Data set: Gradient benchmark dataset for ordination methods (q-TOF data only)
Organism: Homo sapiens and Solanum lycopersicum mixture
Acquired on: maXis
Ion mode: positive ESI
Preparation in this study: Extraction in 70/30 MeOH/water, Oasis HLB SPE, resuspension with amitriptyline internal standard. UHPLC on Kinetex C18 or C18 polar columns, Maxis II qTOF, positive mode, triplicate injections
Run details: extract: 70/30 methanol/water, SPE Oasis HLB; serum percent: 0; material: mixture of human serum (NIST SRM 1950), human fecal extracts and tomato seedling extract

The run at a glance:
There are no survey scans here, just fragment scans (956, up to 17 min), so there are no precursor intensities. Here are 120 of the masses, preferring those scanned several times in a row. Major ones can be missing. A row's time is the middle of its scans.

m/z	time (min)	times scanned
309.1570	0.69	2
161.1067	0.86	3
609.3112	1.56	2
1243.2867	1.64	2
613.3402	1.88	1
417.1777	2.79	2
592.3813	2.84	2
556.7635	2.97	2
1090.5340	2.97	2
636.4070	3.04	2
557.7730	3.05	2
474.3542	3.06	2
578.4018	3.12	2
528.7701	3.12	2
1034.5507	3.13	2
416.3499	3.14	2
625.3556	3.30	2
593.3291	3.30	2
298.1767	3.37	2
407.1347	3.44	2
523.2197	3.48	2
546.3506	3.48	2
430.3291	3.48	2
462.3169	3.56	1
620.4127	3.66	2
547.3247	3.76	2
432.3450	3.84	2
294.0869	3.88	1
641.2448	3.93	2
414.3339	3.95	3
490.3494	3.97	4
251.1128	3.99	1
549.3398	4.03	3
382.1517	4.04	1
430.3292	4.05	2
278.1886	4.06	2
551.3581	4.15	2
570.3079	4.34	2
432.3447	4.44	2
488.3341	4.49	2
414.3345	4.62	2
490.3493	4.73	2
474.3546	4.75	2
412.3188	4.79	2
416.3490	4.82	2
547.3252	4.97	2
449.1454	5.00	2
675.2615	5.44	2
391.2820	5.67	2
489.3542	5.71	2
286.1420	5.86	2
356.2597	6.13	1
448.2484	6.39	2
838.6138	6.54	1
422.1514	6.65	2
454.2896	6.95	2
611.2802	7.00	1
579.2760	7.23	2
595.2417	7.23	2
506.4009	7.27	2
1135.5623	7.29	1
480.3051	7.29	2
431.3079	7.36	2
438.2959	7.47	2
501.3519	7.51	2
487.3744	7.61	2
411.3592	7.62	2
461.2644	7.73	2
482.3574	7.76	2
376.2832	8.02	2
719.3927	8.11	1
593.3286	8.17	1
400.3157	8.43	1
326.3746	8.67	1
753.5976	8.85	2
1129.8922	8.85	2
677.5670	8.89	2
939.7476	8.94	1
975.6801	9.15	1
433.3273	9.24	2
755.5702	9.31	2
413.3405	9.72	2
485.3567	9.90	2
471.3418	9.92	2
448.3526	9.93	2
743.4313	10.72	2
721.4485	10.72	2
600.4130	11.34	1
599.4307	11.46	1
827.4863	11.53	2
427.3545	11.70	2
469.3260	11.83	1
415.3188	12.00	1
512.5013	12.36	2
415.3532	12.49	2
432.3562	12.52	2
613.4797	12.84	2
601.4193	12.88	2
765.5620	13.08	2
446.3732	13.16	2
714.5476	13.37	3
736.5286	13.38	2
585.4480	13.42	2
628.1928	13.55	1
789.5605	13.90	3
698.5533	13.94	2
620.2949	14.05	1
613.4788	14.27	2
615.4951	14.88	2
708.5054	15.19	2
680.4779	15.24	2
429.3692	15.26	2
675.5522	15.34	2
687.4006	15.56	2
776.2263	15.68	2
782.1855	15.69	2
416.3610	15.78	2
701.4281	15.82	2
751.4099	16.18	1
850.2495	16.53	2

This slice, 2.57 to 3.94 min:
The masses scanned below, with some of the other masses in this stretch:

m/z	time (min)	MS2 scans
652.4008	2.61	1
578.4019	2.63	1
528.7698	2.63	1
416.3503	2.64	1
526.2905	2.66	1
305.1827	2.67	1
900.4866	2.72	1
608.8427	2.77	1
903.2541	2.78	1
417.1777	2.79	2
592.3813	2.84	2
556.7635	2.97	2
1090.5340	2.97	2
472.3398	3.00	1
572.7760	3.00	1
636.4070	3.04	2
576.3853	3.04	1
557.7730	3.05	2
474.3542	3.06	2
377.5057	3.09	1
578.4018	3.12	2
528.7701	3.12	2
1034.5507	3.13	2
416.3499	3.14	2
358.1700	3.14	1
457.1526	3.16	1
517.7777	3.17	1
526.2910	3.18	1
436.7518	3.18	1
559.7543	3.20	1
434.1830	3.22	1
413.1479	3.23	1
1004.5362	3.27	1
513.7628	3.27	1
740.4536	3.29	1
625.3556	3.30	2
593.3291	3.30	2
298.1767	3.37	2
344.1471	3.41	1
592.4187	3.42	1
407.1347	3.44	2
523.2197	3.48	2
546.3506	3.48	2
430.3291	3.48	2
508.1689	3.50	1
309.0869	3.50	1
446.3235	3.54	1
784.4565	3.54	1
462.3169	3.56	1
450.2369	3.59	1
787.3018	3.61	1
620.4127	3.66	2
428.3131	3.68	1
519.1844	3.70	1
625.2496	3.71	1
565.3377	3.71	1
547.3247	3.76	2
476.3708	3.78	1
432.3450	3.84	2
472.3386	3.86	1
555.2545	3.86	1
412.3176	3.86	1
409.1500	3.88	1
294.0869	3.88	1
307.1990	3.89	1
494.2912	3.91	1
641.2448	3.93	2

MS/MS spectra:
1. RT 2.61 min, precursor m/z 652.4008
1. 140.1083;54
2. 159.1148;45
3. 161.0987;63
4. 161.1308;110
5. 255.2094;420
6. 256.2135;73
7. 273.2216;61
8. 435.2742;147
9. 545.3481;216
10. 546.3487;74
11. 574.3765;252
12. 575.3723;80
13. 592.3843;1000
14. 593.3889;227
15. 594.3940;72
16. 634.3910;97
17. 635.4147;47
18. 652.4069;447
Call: C35H58NO10+; most likely C35H57NO10 as [M+H]+. No structure assigned.
Candidates for C35H57NO10 [M+H]+, with the chance of each:
CC(=O)OC1CC(CO)CNC12OC1CC3C4CCC5CC(OC6OC(CO)C(O)C(O)C6O)CCC5(C)C4CCC3(C)C1C2C (in silico) 21%
other 79%
Peaks:
652.4069 C35H58NO10+ precursor
634.3910 C35H56NO9+
592.3843 C33H54NO8+
545.3481 C32H49O7+
435.2742 C25H39O6+
273.2216 C19H29O+
255.2094 C19H27+

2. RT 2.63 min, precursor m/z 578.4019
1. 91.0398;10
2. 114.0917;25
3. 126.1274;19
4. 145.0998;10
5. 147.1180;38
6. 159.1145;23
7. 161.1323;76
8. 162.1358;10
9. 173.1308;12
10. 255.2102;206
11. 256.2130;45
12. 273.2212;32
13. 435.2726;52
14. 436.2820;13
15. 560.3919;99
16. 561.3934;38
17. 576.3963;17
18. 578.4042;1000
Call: Tentatively CC1CCC2(NC1)OC1CC3C4CCC5CC(OC6OC(CO)C(O)C(O)C6O)CCC5(C)C4CCC3(C)C1C2C or a related isomer (C33H55NO7, [M+H]+).
Candidates for C33H55NO7 [M+H]+, with the chance of each:
CC1CCC2(NC1)OC1CC3C4CCC5CC(OC6OC(CO)C(O)C(O)C6O)CCC5(C)C4CCC3(C)C1C2C 41%
other 59%
Peaks:
578.4042 C33H56NO7+ precursor
560.3919 C33H54NO6+
435.2726 C25H39O6+
273.2212 C19H29O+
255.2102 C19H27+
161.1323 C12H17+
126.1274 C8H16N+
114.0917 C6H12NO+
91.0398 C3H7O3+

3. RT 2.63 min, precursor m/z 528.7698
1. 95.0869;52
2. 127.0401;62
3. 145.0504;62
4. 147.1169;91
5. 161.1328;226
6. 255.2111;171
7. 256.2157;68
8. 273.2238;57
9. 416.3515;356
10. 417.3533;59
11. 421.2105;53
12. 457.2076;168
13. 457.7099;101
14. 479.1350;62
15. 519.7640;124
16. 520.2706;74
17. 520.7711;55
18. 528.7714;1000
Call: Low-mass fragments fit 161.1328 C12H17+, 147.1169 C11H15+.

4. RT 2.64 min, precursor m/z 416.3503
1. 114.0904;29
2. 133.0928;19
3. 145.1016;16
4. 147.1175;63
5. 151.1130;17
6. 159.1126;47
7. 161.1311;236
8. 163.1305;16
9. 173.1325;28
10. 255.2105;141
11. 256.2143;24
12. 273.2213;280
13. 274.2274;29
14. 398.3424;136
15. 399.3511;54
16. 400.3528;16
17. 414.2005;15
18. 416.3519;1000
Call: [M+H]+ of C27H45NO2; best candidate, uncertain: Tomatidine, CC1CCC2(NC1)OC1CC3C4CCC5CC(O)CCC5(C)C4CCC3(C)C1C2C. Likely class: Steroids and steroid derivatives. This scan alone may not settle the call.
Candidates for C27H45NO2 [M+H]+, with the chance of each:
Tomatidine, CC1CCC2(NC1)OC1CC3C4CCC5CC(O)CCC5(C)C4CCC3(C)C1C2C 52%
other 48%
Peaks:
416.3519 C27H46NO2+ precursor
398.3424 C27H44NO+
273.2213 C19H29O+
255.2105 C19H27+
173.1325 C13H17+
147.1175 C11H15+
145.1016 C11H13+
114.0904 C6H12NO+

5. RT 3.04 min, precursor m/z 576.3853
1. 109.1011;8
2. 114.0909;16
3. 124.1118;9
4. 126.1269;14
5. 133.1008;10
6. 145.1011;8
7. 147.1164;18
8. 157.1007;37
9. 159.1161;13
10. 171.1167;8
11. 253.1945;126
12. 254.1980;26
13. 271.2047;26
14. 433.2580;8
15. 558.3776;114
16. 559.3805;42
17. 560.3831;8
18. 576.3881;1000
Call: The ion is C33H54NO7+. Likely class: Steroids and steroid derivatives.
Peaks:
576.3881 C33H54NO7+ precursor
558.3776 C33H52NO6+
433.2580 C25H37O6+
271.2047 C19H27O+
253.1945 C19H25+
171.1167 C13H15+
159.1161 C12H15+
157.1007 C12H13+
147.1164 C11H15+
145.1011 C11H13+
133.1008 C10H13+
126.1269 C8H16N+
124.1118 C8H14N+
114.0909 C6H12NO+
109.1011 C8H13+

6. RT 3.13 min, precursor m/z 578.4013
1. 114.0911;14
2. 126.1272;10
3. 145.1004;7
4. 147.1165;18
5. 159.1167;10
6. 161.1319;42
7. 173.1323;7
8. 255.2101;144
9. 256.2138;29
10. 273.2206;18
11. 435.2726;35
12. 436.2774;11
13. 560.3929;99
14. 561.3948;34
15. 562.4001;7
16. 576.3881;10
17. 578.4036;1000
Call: The ion is C33H56NO7+. Likely class: Steroids and steroid derivatives.
Peaks:
578.4036 C33H56NO7+ precursor
560.3929 C33H54NO6+
435.2726 C25H39O6+
273.2206 C19H29O+
255.2101 C19H27+
173.1323 C13H17+
161.1319 C12H17+
159.1167 C12H15+
147.1165 C11H15+
145.1004 C11H13+
126.1272 C8H16N+
114.0911 C6H12NO+

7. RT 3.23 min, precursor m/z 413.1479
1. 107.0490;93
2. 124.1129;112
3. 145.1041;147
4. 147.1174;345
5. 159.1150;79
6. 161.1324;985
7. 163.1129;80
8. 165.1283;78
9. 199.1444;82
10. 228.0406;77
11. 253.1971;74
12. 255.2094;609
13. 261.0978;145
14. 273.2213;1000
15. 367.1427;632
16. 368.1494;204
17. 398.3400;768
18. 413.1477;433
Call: Tentative composition C25H21N2O4+. This scan alone may not settle the call.

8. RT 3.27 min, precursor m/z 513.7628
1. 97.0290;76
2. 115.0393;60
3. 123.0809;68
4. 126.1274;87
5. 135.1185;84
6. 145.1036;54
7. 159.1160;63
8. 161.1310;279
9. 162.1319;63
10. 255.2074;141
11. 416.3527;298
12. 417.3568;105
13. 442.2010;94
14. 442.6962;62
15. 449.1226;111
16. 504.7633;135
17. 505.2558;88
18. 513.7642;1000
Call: Low-mass fragments fit 159.1160 C12H15+, 126.1274 C8H16N+, 123.0809 C8H11O+, 115.0393 C5H7O3+, 97.0290 C5H5O2+.

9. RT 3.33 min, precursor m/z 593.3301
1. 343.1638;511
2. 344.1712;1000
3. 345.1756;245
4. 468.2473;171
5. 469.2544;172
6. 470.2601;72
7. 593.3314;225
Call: C33H45N4O6+; most likely C33H44N4O6 as [M+H]+. No structure assigned.
Candidates for C33H44N4O6 [M+H]+, with the chance of each:
CCC1=C(C)C(Cc2[nH]c(C=C3N=C(CC4NC(=O)C(C)C4CC)C(C)=C3CCC(=O)O)c(CCC(=O)O)c2C)NC1=O (in silico) 16%
other 84%
Peaks:
593.3314 C33H45N4O6+ precursor
469.2544 C26H35N3O5+•
468.2473 C26H34N3O5+
344.1712 C19H24N2O4+•
343.1638 C19H23N2O4+

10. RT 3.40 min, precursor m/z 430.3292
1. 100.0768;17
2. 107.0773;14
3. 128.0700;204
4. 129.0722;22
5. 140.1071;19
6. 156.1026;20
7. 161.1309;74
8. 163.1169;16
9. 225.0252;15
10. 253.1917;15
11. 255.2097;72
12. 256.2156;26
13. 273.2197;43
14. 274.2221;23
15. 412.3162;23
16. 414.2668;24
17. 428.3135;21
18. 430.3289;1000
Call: Tentative composition C27H44NO3+. This scan alone may not settle the call.
Peaks:
430.3289 C27H44NO3+ precursor
273.2197 C19H29O+
255.2097 C19H27+
140.1071 C8H14NO+
128.0700 C6H10NO2+

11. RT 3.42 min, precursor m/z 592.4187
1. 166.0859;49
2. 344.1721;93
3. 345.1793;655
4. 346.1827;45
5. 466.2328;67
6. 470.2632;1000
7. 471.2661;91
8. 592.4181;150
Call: Tentative composition C34H58NO7+. This scan alone may not settle the call. Some main peaks are unassigned, so the spectrum may be mixed.

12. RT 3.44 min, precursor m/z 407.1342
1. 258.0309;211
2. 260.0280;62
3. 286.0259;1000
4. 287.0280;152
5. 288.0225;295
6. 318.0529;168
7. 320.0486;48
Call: Likely Amlodipine metabolite M9, CCOC(=O)c1c(COCCN)nc(C)c(C(=O)OC)c1-c1ccccc1Cl (C20H23ClN2O5, [M+H]+). Some main peaks are unassigned, so the spectrum may be mixed.

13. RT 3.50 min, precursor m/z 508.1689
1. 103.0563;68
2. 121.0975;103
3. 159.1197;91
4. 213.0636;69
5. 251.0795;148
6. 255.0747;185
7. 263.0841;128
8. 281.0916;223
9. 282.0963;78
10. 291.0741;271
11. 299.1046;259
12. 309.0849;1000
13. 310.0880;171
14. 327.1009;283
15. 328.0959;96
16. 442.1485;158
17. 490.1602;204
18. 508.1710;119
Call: C26H26N3O8+; most likely C26H25N3O8 as [M+H]+. No structure assigned. This scan alone may not settle the call.
Peaks:
508.1710 C26H26N3O8+ precursor
490.1602 C26H24N3O7+
442.1485 C23H24NO8+
328.0959 C21H14NO3+
327.1009 C22H15O3+
309.0849 C17H13N2O4+
291.0741 C14H13NO6+•
281.0916 C16H13N2O3+
263.0841 C21H11+
255.0747 C14H11N2O3+
251.0795 C12H13NO5+•
121.0975 C4H13N2O2+

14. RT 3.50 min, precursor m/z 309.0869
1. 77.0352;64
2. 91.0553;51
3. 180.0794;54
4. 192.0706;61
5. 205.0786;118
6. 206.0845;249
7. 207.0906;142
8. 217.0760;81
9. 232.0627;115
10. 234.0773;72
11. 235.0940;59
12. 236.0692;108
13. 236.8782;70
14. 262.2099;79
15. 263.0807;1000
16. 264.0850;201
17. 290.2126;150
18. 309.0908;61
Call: Tentative composition C17H14ClN4+. The call may need more than this one scan.

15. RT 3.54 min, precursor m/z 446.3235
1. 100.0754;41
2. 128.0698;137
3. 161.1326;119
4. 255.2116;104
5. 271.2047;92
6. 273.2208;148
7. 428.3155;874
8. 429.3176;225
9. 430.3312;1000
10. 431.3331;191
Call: The ion is C27H44NO4+.

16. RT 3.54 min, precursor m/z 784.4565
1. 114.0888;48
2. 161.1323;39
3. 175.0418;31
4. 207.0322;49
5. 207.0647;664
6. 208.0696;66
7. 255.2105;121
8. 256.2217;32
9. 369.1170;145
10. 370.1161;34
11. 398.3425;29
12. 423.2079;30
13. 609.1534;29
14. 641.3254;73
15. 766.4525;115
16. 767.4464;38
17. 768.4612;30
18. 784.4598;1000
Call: C44H66NO11+; most likely C44H65NO11 as [M+H]+. No structure assigned. Likely class: Steroids and steroid derivatives.
Candidates for C44H65NO11 [M+H]+, with the chance of each:
COc1cc(C=CC(=O)OCC2OC(OC3CCC4(C)C(CCC5C4CCC4(C)C5CC5OC6(CCC(C)CN6)C(C)C54)C3)C(O)C(O)C2O)cc(OC)c1O (in silico) 14%
COc1cc(C=CC(=O)OC2C(OC3CCC4(C)C(CCC5C4CCC4(C)C5CC5OC6(CCC(C)CN6)C(C)C54)C3)OC(CO)C(O)C2O)cc(OC)c1O (in silico) 5%
other 81%
Peaks:
784.4598 C44H66NO11+ precursor
766.4525 C44H64NO10+
423.2079 C33H27+
398.3425 C27H44NO+
369.1170 C17H21O9+
255.2105 C19H27+
207.0647 C11H11O4+
161.1323 C12H17+

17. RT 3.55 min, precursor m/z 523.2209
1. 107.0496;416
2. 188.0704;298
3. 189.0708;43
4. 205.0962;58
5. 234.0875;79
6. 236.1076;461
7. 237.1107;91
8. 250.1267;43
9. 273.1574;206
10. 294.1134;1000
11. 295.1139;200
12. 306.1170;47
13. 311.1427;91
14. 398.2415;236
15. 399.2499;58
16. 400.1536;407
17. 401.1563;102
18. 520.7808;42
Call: Tentative composition C32H31N2O5+.
Peaks:
400.1536 C25H22NO4+
311.1427 C23H19O+
294.1134 C21H14N2+•
236.1076 C16H14NO+
205.0962 C11H13N2O2+
188.0704 C11H10NO2+
107.0496 C7H7O+

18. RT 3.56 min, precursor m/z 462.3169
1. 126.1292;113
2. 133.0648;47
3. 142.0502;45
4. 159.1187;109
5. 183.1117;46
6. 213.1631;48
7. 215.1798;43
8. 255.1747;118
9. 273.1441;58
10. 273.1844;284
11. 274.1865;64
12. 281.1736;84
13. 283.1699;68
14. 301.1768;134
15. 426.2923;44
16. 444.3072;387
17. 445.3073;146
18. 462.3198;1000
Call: Tentative composition C27H44NO5+. This scan alone may not settle the call.

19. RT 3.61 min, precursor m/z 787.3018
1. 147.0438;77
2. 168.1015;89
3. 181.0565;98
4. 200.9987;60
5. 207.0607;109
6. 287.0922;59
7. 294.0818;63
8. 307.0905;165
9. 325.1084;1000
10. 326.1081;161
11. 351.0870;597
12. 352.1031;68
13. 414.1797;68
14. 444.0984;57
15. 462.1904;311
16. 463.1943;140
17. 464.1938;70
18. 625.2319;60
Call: C42H47N2O13+; most likely C42H46N2O13 as [M+H]+. No structure assigned. Likely class: 2-arylbenzofuran flavonoids.
Peaks:
625.2319 C39H33N2O6+
462.1904 C27H28NO6+
352.1031 C16H18NO8+
326.1081 C11H20NO10+
325.1084 C22H15NO2+•
307.0905 C14H15N2O6+
294.0818 C10H16NO9+
287.0922 C16H15O5+
207.0607 C6H11N2O6+
200.9987 C2H5N2O9+
168.1015 C9H14NO2+
147.0438 C9H7O2+

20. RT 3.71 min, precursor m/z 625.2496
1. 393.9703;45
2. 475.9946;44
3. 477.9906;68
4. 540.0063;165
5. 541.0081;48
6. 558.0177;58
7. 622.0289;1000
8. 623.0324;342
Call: Tentative composition C36H37N2O8+. Some main peaks are unassigned, so the spectrum may be mixed.

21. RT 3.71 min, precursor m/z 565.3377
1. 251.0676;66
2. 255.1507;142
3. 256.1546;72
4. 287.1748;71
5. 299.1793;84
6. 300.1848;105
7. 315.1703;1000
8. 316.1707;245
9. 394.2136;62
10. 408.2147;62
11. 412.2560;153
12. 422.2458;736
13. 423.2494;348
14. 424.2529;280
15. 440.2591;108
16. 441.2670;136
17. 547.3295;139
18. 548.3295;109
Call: Level 4: C27H42F2N8O3 | [M+H]+.
Peaks:
547.3295 C27H41F2N8O2+
422.2458 C20H30F2N7O+
408.2147 C18H27FN7O3+
394.2136 C18H26F2N7O+
300.1848 C10H24F2N5O3+
256.1546 C14H18N5+

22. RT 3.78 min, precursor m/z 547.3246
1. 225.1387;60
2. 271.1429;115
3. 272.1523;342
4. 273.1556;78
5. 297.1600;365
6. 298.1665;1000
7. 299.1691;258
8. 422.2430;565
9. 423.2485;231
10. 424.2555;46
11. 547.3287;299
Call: Tentative composition C32H43N4O4+. This scan alone may not settle the call.
Peaks:
547.3287 C32H43N4O4+ precursor
422.2430 C25H32N3O3+
298.1665 C18H22N2O2+•
297.1600 C18H21N2O2+
272.1523 C16H20N2O2+•
271.1429 C16H19N2O2+
225.1387 C15H17N2+

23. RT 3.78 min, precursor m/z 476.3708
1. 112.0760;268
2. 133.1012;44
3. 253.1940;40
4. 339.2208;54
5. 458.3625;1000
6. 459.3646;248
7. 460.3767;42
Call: The ion is C29H50NO4+.
Peaks:
458.3625 C29H48NO3+
253.1940 C19H25+
133.1012 C10H13+
112.0760 C6H10NO+

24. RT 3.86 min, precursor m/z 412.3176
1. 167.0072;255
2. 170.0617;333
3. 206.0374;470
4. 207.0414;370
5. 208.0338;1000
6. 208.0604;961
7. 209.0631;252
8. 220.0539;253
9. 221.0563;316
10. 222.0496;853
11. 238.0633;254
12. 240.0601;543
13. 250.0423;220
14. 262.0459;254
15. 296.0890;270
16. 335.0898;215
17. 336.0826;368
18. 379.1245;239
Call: The ion is C27H42NO2+. Another ion of the same compound would help confirm this. Some main peaks are unassigned, so the spectrum may be mixed.

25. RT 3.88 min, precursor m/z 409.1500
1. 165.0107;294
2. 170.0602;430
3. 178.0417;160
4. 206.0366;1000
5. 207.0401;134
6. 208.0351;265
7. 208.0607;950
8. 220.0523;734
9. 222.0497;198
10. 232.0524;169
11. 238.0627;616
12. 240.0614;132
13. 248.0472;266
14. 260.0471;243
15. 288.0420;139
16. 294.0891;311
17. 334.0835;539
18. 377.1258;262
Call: [M+H]+ of C20H25ClN2O5; best candidate, uncertain: amlodipine, CCOC(=O)C1=C(COCCN)NC(C)=C(C(=O)OC)C1c1ccccc1Cl.
Candidates for C20H25ClN2O5 [M+H]+, with the chance of each:
amlodipine, CCOC(=O)C1=C(COCCN)NC(C)=C(C(=O)OC)C1c1ccccc1Cl 61%
other 39%
Peaks:
377.1258 C19H22ClN2O4+
334.0835 C17H17ClNO4+
294.0891 C15H17ClNO3+
260.0471 C14H11ClNO2+
248.0472 C13H11ClNO2+
238.0627 C12H13ClNO2+
232.0524 C13H11ClNO+
220.0523 C12H11ClNO+
208.0607 C10H10NO4+
206.0366 C11H9ClNO+
178.0417 C10H9ClN+
170.0602 C11H8NO+
165.0107 C9H6ClO+

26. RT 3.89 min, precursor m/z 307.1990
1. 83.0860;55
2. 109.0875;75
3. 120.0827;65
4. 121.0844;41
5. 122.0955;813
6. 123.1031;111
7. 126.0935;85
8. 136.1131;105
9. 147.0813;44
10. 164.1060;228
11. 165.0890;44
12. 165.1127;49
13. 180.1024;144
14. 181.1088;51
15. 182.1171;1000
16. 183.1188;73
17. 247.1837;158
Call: Tentative composition C17H27N2O3+.
Peaks:
182.1171 C10H16NO2+
180.1024 C10H14NO2+
164.1060 C10H14NO+
122.0955 C8H12N+
83.0860 C6H11+

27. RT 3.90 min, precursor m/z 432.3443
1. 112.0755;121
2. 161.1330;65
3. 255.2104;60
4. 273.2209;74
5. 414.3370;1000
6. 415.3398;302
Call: Tentatively CC1CNC2C(C)C3C(CC4C5CCC6CC(O)CCC6(C)C5CCC43C)OC2(O)C1 or a related isomer (C27H45NO3, [M+H]+). Likely class: Steroids and steroid derivatives.
Candidates for C27H45NO3 [M+H]+, with the chance of each:
CC1CNC2C(C)C3C(CC4C5CCC6CC(O)CCC6(C)C5CCC43C)OC2(O)C1 19%
CC1CNC2(CC1O)OC1CC3C4CCC5CC(O)CCC5(C)C4CCC3(C)C1C2C 6%
Peimine, CC1CCC2N(C1)CC1C3CC4C(CC(O)C5CC(O)CCC54C)C3CCC1C2(C)O 3%
other 72%
Peaks:
414.3370 C27H44NO2+
273.2209 C19H29O+
255.2104 C19H27+
161.1330 C12H17+
112.0755 C6H10NO+

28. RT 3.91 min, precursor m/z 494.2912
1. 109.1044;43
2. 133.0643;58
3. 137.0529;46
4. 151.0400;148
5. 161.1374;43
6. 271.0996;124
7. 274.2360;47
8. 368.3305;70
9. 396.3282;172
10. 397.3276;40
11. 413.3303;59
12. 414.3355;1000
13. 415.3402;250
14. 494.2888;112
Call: C27H44NO5S+; most likely C27H43NO5S as [M+H]+. No structure assigned.
Peaks:
494.2888 C27H44NO5S+ precursor
414.3355 C27H44NO2+
368.3305 C26H42N+
274.2360 C15H32NO3+
271.0996 C13H19O4S+
133.0643 C9H9O+

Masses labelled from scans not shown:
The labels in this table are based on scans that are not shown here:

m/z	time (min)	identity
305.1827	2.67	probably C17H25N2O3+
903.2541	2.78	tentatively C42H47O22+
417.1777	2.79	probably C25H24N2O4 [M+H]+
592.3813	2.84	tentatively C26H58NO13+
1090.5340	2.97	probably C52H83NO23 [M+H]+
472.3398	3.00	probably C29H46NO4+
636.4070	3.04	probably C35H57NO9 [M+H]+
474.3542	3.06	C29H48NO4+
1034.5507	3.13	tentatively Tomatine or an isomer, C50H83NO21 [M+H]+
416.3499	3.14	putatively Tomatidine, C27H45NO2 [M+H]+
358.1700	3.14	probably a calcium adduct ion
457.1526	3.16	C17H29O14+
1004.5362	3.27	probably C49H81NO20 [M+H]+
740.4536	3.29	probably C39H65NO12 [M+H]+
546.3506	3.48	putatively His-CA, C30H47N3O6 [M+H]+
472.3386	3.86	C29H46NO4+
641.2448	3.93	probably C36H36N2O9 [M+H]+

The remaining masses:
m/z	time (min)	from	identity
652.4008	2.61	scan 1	probably C35H57NO10 [M+H]+
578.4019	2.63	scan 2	tentatively CC1CCC2(NC1)OC1CC3C4CCC5CC(OC6OC(CO)C(O)C(O)C6O)CCC5(C)C4CCC3(C)C1C2C or an isomer, C33H55NO7 [M+H]+
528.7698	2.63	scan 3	unlabelled
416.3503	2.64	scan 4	tentatively Tomatidine, C27H45NO2 [M+H]+
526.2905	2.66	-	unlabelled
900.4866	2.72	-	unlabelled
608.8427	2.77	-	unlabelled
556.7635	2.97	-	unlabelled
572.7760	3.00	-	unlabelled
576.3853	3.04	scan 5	C33H54NO7+
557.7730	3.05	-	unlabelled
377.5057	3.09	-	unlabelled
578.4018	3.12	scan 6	C33H56NO7+
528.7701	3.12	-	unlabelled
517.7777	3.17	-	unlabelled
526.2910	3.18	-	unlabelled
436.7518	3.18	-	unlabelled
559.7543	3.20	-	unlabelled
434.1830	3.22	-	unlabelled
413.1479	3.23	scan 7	tentatively C25H21N2O4+
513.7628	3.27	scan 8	unlabelled
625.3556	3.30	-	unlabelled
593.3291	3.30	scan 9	probably C33H44N4O6 [M+H]+
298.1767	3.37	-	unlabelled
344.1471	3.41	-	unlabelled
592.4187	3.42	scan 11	tentatively C34H58NO7+ (the spectrum may be mixed)
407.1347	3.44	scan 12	likely Amlodipine metabolite M9, C20H23ClN2O5 [M+H]+ (the spectrum may be mixed)
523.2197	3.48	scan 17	tentatively C32H31N2O5+
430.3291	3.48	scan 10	tentatively C27H44NO3+
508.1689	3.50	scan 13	probably C26H25N3O8 [M+H]+
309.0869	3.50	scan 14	tentatively C17H14ClN4+
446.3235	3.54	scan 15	probably C27H44NO4+
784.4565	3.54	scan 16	probably C44H65NO11 [M+H]+
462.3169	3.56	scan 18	tentatively C27H44NO5+
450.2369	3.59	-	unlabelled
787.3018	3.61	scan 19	probably C42H46N2O13 [M+H]+
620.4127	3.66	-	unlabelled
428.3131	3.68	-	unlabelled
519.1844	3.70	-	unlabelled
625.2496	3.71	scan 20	tentatively C36H37N2O8+ (the spectrum may be mixed)
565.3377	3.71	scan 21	probably C27H42F2N8O3 [M+H]+
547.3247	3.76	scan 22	tentatively C32H43N4O4+
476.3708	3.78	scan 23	C29H50NO4+
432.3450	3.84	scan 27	tentatively CC1CNC2C(C)C3C(CC4C5CCC6CC(O)CCC6(C)C5CCC43C)OC2(O)C1 or an isomer, C27H45NO3 [M+H]+
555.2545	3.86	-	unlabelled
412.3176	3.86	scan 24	probably C27H42NO2+ (the spectrum may be mixed)
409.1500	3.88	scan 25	tentatively amlodipine, C20H25ClN2O5 [M+H]+
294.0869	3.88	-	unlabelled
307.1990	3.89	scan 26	tentatively C17H27N2O3+
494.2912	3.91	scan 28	probably C27H43NO5S [M+H]+